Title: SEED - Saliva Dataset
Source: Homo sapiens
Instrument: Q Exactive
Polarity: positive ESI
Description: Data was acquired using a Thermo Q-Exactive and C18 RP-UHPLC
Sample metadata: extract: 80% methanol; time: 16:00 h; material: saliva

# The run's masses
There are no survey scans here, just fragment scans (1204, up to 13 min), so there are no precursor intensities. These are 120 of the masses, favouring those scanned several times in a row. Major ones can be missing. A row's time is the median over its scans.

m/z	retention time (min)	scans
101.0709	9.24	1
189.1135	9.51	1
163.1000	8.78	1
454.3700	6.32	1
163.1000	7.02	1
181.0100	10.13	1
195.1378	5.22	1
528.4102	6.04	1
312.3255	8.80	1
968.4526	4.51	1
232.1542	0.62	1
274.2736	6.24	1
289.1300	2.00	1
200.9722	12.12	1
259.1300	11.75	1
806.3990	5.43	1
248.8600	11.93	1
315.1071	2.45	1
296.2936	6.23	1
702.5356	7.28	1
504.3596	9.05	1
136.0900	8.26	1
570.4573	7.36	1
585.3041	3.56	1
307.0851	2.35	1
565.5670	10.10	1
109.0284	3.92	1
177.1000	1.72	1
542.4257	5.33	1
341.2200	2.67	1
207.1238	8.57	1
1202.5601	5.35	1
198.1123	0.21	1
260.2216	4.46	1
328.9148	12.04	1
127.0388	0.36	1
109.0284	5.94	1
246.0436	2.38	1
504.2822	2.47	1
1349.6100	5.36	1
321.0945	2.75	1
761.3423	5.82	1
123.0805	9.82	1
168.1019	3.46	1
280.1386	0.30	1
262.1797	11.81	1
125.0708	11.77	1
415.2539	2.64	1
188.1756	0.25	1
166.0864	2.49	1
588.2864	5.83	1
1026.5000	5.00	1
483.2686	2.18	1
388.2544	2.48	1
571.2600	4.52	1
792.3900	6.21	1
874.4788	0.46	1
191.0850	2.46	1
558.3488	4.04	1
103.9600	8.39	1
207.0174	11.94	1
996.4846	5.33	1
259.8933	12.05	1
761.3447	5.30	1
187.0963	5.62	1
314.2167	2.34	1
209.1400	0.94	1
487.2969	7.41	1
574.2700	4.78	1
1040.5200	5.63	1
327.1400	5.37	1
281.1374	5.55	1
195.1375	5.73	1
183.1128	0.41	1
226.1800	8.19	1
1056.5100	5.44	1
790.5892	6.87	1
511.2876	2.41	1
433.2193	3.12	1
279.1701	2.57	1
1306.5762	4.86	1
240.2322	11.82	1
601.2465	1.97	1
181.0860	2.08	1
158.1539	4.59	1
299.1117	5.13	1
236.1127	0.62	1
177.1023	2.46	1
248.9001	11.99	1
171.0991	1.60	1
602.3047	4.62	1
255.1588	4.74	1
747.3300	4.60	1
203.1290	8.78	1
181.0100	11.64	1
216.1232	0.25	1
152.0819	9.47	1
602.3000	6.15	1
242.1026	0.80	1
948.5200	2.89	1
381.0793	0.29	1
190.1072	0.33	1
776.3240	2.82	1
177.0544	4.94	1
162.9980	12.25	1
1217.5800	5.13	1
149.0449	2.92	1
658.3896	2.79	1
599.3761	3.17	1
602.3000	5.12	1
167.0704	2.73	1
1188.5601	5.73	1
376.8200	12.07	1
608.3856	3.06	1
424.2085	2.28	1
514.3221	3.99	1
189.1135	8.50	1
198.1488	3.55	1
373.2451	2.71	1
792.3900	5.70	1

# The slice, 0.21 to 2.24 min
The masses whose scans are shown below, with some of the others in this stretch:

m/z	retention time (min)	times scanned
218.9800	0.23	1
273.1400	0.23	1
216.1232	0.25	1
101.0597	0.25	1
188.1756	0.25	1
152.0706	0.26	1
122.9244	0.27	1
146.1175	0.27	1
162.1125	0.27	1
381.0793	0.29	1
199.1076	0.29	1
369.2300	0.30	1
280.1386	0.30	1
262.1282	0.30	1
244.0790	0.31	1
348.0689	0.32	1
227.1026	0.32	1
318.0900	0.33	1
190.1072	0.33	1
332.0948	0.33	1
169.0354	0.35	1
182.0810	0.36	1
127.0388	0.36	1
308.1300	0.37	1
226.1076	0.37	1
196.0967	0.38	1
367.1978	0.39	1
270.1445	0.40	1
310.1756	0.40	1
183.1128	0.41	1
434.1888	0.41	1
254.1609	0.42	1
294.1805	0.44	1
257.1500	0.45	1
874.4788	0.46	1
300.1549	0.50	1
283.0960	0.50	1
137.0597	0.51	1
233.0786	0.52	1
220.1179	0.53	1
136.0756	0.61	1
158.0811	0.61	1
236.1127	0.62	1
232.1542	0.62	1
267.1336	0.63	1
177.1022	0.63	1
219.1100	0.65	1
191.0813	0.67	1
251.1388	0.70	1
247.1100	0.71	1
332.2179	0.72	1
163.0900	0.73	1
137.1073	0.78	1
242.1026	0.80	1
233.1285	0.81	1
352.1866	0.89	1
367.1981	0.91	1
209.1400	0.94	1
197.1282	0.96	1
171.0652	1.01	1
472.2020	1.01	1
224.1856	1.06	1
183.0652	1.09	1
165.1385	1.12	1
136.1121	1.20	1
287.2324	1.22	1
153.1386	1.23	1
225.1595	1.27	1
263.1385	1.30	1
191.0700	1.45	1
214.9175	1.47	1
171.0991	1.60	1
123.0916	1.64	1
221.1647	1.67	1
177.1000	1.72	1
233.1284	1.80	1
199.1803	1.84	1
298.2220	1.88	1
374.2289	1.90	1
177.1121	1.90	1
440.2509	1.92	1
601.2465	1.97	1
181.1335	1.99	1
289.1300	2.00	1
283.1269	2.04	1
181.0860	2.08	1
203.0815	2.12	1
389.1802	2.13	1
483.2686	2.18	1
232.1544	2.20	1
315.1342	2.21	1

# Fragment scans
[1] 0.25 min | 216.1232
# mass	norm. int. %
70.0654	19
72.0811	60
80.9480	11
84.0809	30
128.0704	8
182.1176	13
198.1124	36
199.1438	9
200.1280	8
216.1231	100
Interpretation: The ion is C10H18NO4+.
Fragment ions:
- 216.1231 C10H18NO4+ (precursor)
- 198.1124 C10H16NO3+
- 128.0704 C6H10NO2+
- 84.0809 C5H10N+
- 72.0811 C4H10N+
- 70.0654 C4H8N+

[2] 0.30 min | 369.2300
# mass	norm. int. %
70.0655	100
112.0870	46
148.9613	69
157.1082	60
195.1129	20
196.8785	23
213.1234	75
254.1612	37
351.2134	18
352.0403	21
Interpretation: Fragments with one fitting formula: 157.1082 C6H13N4O+, 112.0870 C5H10N3+, 70.0655 C4H8N+. Possible markers: 70.0655 (proline immonium).

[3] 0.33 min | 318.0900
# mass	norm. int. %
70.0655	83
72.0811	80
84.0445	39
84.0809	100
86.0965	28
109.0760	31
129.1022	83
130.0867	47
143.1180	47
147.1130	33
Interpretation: Fragments with one fitting formula: 109.0760 C6H9N2+, 86.0965 C5H12N+, 84.0809 C5H10N+, 84.0445 C4H6NO+, 72.0811 C4H10N+, 70.0655 C4H8N+. Possible markers: 86.0965 (leucine or isoleucine immonium), 84.0809 (lysine or pipecolate immonium), 84.0445 (glutamate or glutamine fragment). Ranked ion formulas (unconfirmed): C15H16N3O3S+, score 0.43.

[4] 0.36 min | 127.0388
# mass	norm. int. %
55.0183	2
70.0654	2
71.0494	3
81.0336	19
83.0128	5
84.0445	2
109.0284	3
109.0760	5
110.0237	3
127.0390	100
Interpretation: Losses from the precursor: H2O to 109.0284, CH2O2 to 81.0336. Fragments with one fitting formula: 109.0284 C6H5O2+, 83.0128 C4H3O2+, 81.0336 C5H5O+, 71.0494 C4H7O+, 55.0183 C3H3O+.

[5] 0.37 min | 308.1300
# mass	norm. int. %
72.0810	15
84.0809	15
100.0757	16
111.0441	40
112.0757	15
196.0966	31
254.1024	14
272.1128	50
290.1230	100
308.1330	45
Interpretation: Fragments with one fitting formula: 112.0757 C6H10NO+, 111.0441 C6H7O2+, 100.0757 C5H10NO+, 84.0809 C5H10N+, 72.0810 C4H10N+.

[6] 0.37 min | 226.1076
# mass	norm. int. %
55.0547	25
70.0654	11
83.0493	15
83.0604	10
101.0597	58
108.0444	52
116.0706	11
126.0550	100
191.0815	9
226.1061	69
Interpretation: Ion C11H16NO4+, likely [M+H]+ of C11H15NO4; structure open.
Fragment ions:
- 226.1061 C11H16NO4+ (precursor)
- 126.0550 C6H8NO2+
- 116.0706 C5H10NO2+
- 108.0444 C6H6NO+
- 101.0597 C5H9O2+
- 83.0493 C5H7O+
- 70.0654 C4H8N+
- 55.0547 C4H7+

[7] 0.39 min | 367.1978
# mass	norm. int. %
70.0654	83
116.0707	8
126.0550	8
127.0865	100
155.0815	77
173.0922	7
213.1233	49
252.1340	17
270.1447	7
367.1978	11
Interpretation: [M+H]+ of C17H26N4O5; a weak lead is NCC(=O)N1CCCC1C(=O)N1CCCC1C(=O)N1CCCC1C(=O)O or something close to it. Likely class: Polypeptides.
Fragment ions:
- 367.1978 C17H27N4O5+ (precursor)
- 270.1447 C12H20N3O4+
- 252.1340 C12H18N3O3+
- 213.1233 C10H17N2O3+
- 173.0922 C7H13N2O3+
- 155.0815 C7H11N2O2+
- 127.0865 C6H11N2O+
- 126.0550 C6H8NO2+
- 116.0707 C5H10NO2+
- 70.0654 C4H8N+

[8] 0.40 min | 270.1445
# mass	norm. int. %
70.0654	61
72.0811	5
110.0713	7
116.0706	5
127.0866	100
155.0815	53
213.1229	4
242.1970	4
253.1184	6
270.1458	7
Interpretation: [M+H]+ of C12H19N3O4; probably Gly-Pro-Pro, NCC(=O)N1CCCC1C(=O)N1CCCC1C(=O)O or a near isomer. Likely class: Polypeptides.
Fragment ions:
- 270.1458 C12H20N3O4+ (precursor)
- 253.1184 C12H17N2O4+
- 155.0815 C7H11N2O2+
- 127.0866 C6H11N2O+
- 116.0706 C5H10NO2+
- 110.0713 C5H8N3+
- 72.0811 C4H10N+
- 70.0654 C4H8N+

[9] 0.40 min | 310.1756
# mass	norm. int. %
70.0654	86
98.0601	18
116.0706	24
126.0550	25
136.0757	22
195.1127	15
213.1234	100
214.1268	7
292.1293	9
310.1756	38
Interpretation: [M+H]+ of C15H23N3O4; probably Pro-Pro-Pro, O=C(O)C1CCCN1C(=O)C1CCCN1C(=O)C1CCCN1 or a near isomer. Likely class: Polypeptides.
Fragment ions:
- 310.1756 C15H24N3O4+ (precursor)
- 213.1234 C10H17N2O3+
- 195.1127 C10H15N2O2+
- 136.0757 C8H10NO+
- 126.0550 C6H8NO2+
- 116.0706 C5H10NO2+
- 98.0601 C5H8NO+
- 70.0654 C4H8N+

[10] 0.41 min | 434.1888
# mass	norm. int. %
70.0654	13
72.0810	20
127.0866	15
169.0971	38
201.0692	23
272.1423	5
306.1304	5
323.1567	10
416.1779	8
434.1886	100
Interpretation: Ion C17H32N5O4S2+, likely [M+H]+ of C17H31N5O4S2; structure open. Likely class: Carboxylic acids and derivatives.
Fragment ions:
- 434.1886 C17H32N5O4S2+ (precursor)
- 416.1779 C17H30N5O3S2+
- 323.1567 C12H27N4O2S2+
- 306.1304 C12H24N3O2S2+
- 272.1423 C12H22N3O2S+
- 169.0971 C8H13N2O2+
- 127.0866 C6H11N2O+
- 72.0810 C4H10N+
- 70.0654 C4H8N+

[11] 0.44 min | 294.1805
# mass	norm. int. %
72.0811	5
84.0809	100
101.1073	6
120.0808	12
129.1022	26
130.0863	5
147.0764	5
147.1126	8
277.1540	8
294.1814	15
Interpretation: [M+H]+ of C15H23N3O3; a weak lead is Lysylphenylalanine, NCCCCC(N)C(=O)NC(Cc1ccccc1)C(=O)O or something close to it. Likely class: Carboxylic acids and derivatives.
Fragment ions:
- 294.1814 C15H24N3O3+ (precursor)
- 277.1540 C15H21N2O3+
- 147.1126 C6H15N2O2+
- 147.0764 C5H11N2O3+
- 130.0863 C6H12NO2+
- 129.1022 C6H13N2O+
- 120.0808 C8H10N+
- 101.1073 C5H13N2+
- 84.0809 C5H10N+
- 72.0811 C4H10N+

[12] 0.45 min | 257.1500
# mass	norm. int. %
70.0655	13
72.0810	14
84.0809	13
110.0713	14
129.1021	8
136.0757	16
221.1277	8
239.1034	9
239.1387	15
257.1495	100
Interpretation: Ion formula probably C12H21N2O4+. This ion alone may not settle the call.
Fragment ions:
- 257.1495 C12H21N2O4+ (precursor)
- 239.1387 C12H19N2O3+
- 221.1277 C12H17N2O2+
- 136.0757 C8H10NO+
- 129.1021 C6H13N2O+
- 84.0809 C5H10N+
- 72.0810 C4H10N+
- 70.0655 C4H8N+

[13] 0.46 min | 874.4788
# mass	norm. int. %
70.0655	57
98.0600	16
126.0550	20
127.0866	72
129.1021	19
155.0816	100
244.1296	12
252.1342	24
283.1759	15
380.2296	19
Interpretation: Ion C40H64N11O11+, likely [M+H]+ of C40H63N11O11; structure open. Likely class: Polypeptides.
Fragment ions:
- 252.1342 C12H18N3O3+
- 244.1296 C10H18N3O4+
- 155.0816 C7H11N2O2+
- 129.1021 C6H13N2O+
- 127.0866 C6H11N2O+
- 126.0550 C6H8NO2+
- 98.0600 C5H8NO+
- 70.0655 C4H8N+
Candidates for C40H63N11O11 [M+H]+, with the chance of each:
- NCCCCC(NC(=O)CNC(=O)C1CCCN1C(=O)C1CCCN1C(=O)C1CCCN1C(=O)C1CCCN1C(=O)CN)C(=O)N1CCCC1C(=O)NC(CCC(N)=O)C(=O)O (in silico) (14%)
- something else (86%)

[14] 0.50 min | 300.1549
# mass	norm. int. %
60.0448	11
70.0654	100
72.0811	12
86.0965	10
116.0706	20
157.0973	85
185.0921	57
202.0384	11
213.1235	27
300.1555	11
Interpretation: [M+H]+ of C13H21N3O5; probably Ser-Pro-Pro, NC(CO)C(=O)N1CCCC1C(=O)N1CCCC1C(=O)O or a near isomer. Likely class: Polypeptides.
Fragment ions:
- 300.1555 C13H22N3O5+ (precursor)
- 213.1235 C10H17N2O3+
- 185.0921 C8H13N2O3+
- 157.0973 C7H13N2O2+
- 116.0706 C5H10NO2+
- 86.0965 C5H12N+
- 72.0811 C4H10N+
- 70.0654 C4H8N+
- 60.0448 C2H6NO+

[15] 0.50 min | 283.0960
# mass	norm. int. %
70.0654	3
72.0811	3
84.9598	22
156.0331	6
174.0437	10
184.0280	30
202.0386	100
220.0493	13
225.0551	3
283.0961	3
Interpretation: Likely calcium adduct ion: CaC11H19N2O4+.

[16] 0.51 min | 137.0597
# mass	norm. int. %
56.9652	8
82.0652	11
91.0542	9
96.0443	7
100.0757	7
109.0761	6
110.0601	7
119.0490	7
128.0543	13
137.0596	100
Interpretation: Losses from the precursor: H2O to 119.0490, CH2O2 to 91.0542. Fragments with one fitting formula: 96.0443 C5H6NO+, 91.0542 C7H7+. Possible markers: 91.0542 (benzyl or tropylium).

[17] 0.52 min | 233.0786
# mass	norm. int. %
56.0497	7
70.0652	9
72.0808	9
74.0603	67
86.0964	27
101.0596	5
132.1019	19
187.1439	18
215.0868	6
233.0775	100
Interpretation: Fragments with one fitting formula: 101.0596 C5H9O2+, 86.0964 C5H12N+, 74.0603 C3H8NO+, 72.0808 C4H10N+, 70.0652 C4H8N+, 56.0497 C3H6N+. Possible markers: 86.0964 (leucine or isoleucine immonium).

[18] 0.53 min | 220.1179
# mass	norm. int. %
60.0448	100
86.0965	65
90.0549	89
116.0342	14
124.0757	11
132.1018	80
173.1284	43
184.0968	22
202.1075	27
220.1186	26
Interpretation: [M+H]+ of C9H17NO5, probably pantothenic acid, CC(C)(CO)C(O)C(=O)NCCC(=O)O.
Fragment ions:
- 220.1186 C9H18NO5+ (precursor)
- 202.1075 C9H16NO4+
- 184.0968 C9H14NO3+
- 132.1018 C6H14NO2+
- 124.0757 C7H10NO+
- 116.0342 C4H6NO3+
- 90.0549 C3H8NO2+
- 86.0965 C5H12N+
- 60.0448 C2H6NO+
Candidates for C9H17NO5 [M+H]+, with the chance of each:
- pantothenic acid, CC(C)(CO)C(O)C(=O)NCCC(=O)O (83%)
- something else (17%)

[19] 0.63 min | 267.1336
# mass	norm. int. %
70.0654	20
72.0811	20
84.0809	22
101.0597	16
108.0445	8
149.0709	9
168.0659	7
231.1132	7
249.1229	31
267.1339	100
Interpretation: Ion formula probably C13H19N2O4+.
Fragment ions:
- 267.1339 C13H19N2O4+ (precursor)
- 249.1229 C13H17N2O3+
- 231.1132 C13H15N2O2+
- 168.0659 C8H10NO3+
- 149.0709 C8H9N2O+
- 108.0445 C6H6NO+
- 101.0597 C5H9O2+
- 84.0809 C5H10N+
- 72.0811 C4H10N+
- 70.0654 C4H8N+
Candidates for C13H18N2O4 [M+H]+, with the chance of each:
- COc1cc(OC)nc(C2CCCCC2C(=O)O)n1 (16%)
- something else (84%)

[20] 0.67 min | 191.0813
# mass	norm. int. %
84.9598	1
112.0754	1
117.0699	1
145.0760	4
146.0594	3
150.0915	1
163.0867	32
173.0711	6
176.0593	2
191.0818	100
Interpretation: The ion is C10H11N2O2+.
Fragment ions:
- 191.0818 C10H11N2O2+ (precursor)
- 173.0711 C10H9N2O+
- 163.0867 C9H11N2O+
- 146.0594 C9H8NO+
- 145.0760 C9H9N2+
Candidates for C10H10N2O2 [M+H]+, with the chance of each:
- 6,7-dimethyl-1,4-dihydroquinoxaline-2,3-dione, Cc1cc2[nH]c(=O)c(=O)[nH]c2cc1C (6%)
- 2,5-bis(aziridin-1-yl)-1,4-benzoquinone, O=C1C=C(N2CC2)C(=O)C=C1N1CC1 (5%)
- something else (89%)

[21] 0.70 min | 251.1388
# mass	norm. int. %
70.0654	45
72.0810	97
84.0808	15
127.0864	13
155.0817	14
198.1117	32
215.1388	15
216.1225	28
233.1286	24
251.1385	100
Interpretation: The ion is C13H19N2O3+.
Fragment ions:
- 251.1385 C13H19N2O3+ (precursor)
- 233.1286 C13H17N2O2+
- 198.1117 C10H16NO3+
- 155.0817 C7H11N2O2+
- 127.0864 C6H11N2O+
- 84.0808 C5H10N+
- 72.0810 C4H10N+
- 70.0654 C4H8N+

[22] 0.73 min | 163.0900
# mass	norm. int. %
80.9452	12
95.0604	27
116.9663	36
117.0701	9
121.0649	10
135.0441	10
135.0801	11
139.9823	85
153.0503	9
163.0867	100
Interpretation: Unknown.

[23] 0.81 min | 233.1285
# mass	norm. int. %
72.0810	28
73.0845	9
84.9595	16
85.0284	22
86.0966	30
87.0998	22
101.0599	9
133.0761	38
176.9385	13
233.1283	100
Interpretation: Ion formula probably C13H17N2O2+.
Fragment ions:
- 233.1283 C13H17N2O2+ (precursor)
- 133.0761 C8H9N2+
- 101.0599 C5H9O2+
- 86.0966 C5H12N+
- 85.0284 C4H5O2+
- 72.0810 C4H10N+

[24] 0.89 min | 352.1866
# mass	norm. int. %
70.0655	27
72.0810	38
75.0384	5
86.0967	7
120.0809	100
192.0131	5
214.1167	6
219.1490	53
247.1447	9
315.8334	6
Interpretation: [M+H]+ of C17H25N3O5; a weak lead is Phe-Val-Ser, CC(C)C(NC(=O)C(N)Cc1ccccc1)C(=O)NC(CO)C(=O)O or something close to it. Likely class: Polypeptides.
Fragment ions:
- 247.1447 C14H19N2O2+
- 219.1490 C13H19N2O+
- 120.0809 C8H10N+
- 86.0967 C5H12N+
- 72.0810 C4H10N+
- 70.0655 C4H8N+
Candidates for C17H25N3O5 [M+H]+, with the chance of each:
- Phe-Val-Ser, CC(C)C(NC(=O)C(N)Cc1ccccc1)C(=O)NC(CO)C(=O)O (34%)
- Phe-Ser-Val, CC(C)C(NC(=O)C(CO)NC(=O)C(N)Cc1ccccc1)C(=O)O (6%)
- something else (60%)

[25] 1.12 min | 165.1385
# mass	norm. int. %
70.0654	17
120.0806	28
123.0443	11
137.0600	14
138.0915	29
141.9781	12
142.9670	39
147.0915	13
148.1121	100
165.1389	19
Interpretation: The ion is C10H17N2+.
Fragment ions:
- 165.1389 C10H17N2+ (precursor)
- 148.1121 C10H14N+
- 120.0806 C8H10N+
- 70.0654 C4H8N+

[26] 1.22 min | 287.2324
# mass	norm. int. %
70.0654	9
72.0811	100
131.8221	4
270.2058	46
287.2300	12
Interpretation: Ion C15H31N2O3+, likely [M+H]+ of C15H30N2O3; structure open.
Fragment ions:
- 287.2300 C15H31N2O3+ (precursor)
- 270.2058 C15H28NO3+
- 72.0811 C4H10N+
- 70.0654 C4H8N+

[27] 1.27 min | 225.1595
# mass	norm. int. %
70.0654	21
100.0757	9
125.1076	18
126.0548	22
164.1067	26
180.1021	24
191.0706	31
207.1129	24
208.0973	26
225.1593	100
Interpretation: Ion formula probably C12H21N2O2+. This ion alone may not settle the call.
Fragment ions:
- 225.1593 C12H21N2O2+ (precursor)
- 180.1021 C10H14NO2+
- 164.1067 C10H14NO+
- 126.0548 C6H8NO2+
- 125.1076 C7H13N2+
- 100.0757 C5H10NO+
- 70.0654 C4H8N+

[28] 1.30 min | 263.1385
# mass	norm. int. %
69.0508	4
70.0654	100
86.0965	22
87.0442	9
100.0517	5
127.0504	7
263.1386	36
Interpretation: Ion formula probably C14H19N2O3+.
Fragment ions:
- 263.1386 C14H19N2O3+ (precursor)
- 127.0504 C5H7N2O2+
- 87.0442 C4H7O2+
- 86.0965 C5H12N+
- 70.0654 C4H8N+

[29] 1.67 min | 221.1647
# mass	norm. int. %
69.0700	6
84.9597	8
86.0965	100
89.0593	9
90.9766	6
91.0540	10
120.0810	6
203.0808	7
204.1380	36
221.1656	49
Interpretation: Ion C13H21N2O+, likely [M+H]+ of C13H20N2O; structure open. Likely class: Benzene and substituted derivatives.
Fragment ions:
- 221.1656 C13H21N2O+ (precursor)
- 204.1380 C13H18NO+
- 120.0810 C8H10N+
- 91.0540 C7H7+
- 86.0965 C5H12N+
- 69.0700 C5H9+
Candidates for C13H20N2O [M+H]+, with the chance of each:
- N-(5-aminopentyl)-2-phenylacetamide, NCCCCCNC(=O)Cc1ccccc1 (in silico) (23%)
- something else (77%)

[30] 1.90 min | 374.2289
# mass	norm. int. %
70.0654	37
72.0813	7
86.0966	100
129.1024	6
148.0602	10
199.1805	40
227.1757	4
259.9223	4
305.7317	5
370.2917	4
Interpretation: [M+H]+ of C17H31N3O6; a weak lead is Ile-Ile-Glu, CCC(C)C(N)C(=O)NC(C(=O)NC(CCC(=O)O)C(=O)O)C(C)CC or something close to it.
Fragment ions:
- 227.1757 C12H23N2O2+
- 199.1805 C11H23N2O+
- 148.0602 C5H10NO4+
- 129.1024 C6H13N2O+
- 86.0966 C5H12N+
- 72.0813 C4H10N+
- 70.0654 C4H8N+
Candidates for C17H31N3O6 [M+H]+, with the chance of each:
- Ile-Ile-Glu, CCC(C)C(N)C(=O)NC(C(=O)NC(CCC(=O)O)C(=O)O)C(C)CC (8%)
- Leu-Leu-Glu, CC(C)CC(N)C(=O)NC(CC(C)C)C(=O)NC(CCC(=O)O)C(=O)O (8%)
- Ile-Leu-Glu, CCC(C)C(N)C(=O)NC(CC(C)C)C(=O)NC(CCC(=O)O)C(=O)O (7%)
- Leu-Ile-Glu, CCC(C)C(NC(=O)C(N)CC(C)C)C(=O)NC(CCC(=O)O)C(=O)O (5%)
- something else (72%)

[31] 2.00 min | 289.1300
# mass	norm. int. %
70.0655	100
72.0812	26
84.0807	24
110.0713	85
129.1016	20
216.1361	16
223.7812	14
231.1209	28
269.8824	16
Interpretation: Fragments with one fitting formula: 110.0713 C5H8N3+, 84.0807 C5H10N+, 72.0812 C4H10N+, 70.0655 C4H8N+. Possible markers: 110.0713 (histidine immonium), 84.0807 (lysine or pipecolate immonium), 70.0655 (proline immonium).

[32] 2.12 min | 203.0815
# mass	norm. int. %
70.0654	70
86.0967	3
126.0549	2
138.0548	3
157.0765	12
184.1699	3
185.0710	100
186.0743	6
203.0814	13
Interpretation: Ion C11H11N2O2+, likely [M+H]+ of C11H10N2O2; structure open.
Fragment ions:
- 203.0814 C11H11N2O2+ (precursor)
- 185.0710 C11H9N2O+
- 157.0765 C10H9N2+
Candidates for C11H10N2O2 [M+H]+, with the chance of each:
- Vasicinone, O=c1c2ccccc2nc2n1CCC2O (19%)
- something else (81%)

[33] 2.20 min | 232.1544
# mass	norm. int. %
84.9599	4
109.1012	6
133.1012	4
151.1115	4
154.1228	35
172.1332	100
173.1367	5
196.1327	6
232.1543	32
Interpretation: The ion is C11H22NO4+.
Fragment ions:
- 232.1543 C11H22NO4+ (precursor)
- 196.1327 C11H18NO2+
- 172.1332 C9H18NO2+
- 154.1228 C9H16NO+
- 109.1012 C8H13+

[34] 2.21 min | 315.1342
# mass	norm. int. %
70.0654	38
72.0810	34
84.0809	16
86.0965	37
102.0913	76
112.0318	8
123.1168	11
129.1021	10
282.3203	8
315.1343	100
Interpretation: Ion formula probably C17H19N2O4+. This ion alone may not settle the call.
Fragment ions:
- 315.1343 C17H19N2O4+ (precursor)
- 129.1021 C6H13N2O+
- 123.1168 C9H15+
- 102.0913 C5H12NO+
- 86.0965 C5H12N+
- 84.0809 C5H10N+
- 72.0810 C4H10N+
- 70.0654 C4H8N+

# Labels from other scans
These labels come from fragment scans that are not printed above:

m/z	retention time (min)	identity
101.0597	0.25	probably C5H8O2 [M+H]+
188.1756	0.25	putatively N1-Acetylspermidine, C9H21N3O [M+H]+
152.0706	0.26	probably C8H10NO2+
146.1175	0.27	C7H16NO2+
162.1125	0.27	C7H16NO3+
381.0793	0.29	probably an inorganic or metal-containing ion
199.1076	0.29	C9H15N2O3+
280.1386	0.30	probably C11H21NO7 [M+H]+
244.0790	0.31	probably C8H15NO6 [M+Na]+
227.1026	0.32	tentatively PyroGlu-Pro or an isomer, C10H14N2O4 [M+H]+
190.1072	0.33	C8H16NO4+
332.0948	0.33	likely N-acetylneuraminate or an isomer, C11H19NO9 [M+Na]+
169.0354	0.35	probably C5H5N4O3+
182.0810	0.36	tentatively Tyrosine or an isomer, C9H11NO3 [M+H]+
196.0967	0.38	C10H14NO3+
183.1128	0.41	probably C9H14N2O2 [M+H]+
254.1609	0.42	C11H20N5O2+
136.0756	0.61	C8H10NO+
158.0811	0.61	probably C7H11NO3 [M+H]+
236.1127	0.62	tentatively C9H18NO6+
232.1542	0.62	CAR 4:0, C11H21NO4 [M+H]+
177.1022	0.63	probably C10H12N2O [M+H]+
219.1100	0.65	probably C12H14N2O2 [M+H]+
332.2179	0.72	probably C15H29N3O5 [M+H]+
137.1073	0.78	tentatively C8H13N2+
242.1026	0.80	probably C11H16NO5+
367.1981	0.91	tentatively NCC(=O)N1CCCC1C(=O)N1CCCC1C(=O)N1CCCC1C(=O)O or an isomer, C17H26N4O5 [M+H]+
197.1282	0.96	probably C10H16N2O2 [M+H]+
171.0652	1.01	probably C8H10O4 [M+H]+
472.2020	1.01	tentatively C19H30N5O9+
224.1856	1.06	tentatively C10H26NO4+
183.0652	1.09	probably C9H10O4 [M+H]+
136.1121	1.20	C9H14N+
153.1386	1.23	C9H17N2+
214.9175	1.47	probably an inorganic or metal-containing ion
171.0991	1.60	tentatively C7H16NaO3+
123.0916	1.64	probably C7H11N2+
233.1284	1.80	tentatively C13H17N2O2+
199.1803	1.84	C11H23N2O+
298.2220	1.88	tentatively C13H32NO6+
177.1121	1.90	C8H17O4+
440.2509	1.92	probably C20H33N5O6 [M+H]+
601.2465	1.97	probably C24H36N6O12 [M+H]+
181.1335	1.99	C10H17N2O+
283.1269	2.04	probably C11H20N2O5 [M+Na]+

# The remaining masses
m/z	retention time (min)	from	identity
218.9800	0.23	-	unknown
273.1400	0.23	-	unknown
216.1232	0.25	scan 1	C10H18NO4+
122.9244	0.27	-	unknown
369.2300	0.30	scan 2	unknown
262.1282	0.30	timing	probably [M+H-H2O]+ of the molecule that gives 280.1386 (C11H21NO7)
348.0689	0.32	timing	probably [M+K]+ of the molecule that gives 332.0948 (likely N-acetylneuraminate or an isomer)
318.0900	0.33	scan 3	unknown
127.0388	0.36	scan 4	unknown
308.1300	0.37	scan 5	unknown
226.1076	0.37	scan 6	probably C11H15NO4 [M+H]+
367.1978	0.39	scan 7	tentatively NCC(=O)N1CCCC1C(=O)N1CCCC1C(=O)N1CCCC1C(=O)O or an isomer, C17H26N4O5 [M+H]+
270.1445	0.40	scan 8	likely Gly-Pro-Pro or an isomer, C12H19N3O4 [M+H]+
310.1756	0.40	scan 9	likely Pro-Pro-Pro or an isomer, C15H23N3O4 [M+H]+
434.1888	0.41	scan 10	probably C17H31N5O4S2 [M+H]+
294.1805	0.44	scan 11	tentatively Lysylphenylalanine or an isomer, C15H23N3O3 [M+H]+
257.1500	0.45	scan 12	tentatively C12H21N2O4+
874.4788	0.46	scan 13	probably C40H63N11O11 [M+H]+
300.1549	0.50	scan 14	likely Ser-Pro-Pro or an isomer, C13H21N3O5 [M+H]+
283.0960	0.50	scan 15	probably a calcium adduct ion
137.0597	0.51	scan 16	unknown
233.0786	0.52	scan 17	unknown
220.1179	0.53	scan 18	likely pantothenic acid, C9H17NO5 [M+H]+
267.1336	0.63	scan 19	tentatively C13H19N2O4+
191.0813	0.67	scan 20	C10H11N2O2+
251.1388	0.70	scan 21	C13H19N2O3+
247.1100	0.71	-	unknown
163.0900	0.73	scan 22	unknown
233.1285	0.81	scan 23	tentatively C13H17N2O2+
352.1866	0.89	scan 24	tentatively Phe-Val-Ser or an isomer, C17H25N3O5 [M+H]+
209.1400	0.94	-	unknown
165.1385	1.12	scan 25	C10H17N2+
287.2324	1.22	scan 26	probably C15H30N2O3 [M+H]+
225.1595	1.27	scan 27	tentatively C12H21N2O2+
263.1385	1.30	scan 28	tentatively C14H19N2O3+
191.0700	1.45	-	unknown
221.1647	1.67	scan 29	probably C13H20N2O [M+H]+
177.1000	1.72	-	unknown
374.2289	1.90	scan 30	tentatively Ile-Ile-Glu or an isomer, C17H31N3O6 [M+H]+
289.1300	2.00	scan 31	unknown
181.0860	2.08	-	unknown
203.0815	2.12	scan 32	probably C11H10N2O2 [M+H]+
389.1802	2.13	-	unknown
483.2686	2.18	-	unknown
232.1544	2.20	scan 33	C11H22NO4+
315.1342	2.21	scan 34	tentatively C17H19N2O4+

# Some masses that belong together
- At 0.30 min, 2 masses probably come from one molecule, C11H21NO7: 280.1386 [M+H]+ and 262.1282 [M+H-H2O]+.
- At 0.33 min, 2 masses probably come from one molecule, likely N-acetylneuraminate or an isomer (C11H19NO9): 332.0948 [M+Na]+ and 348.0689 [M+K]+.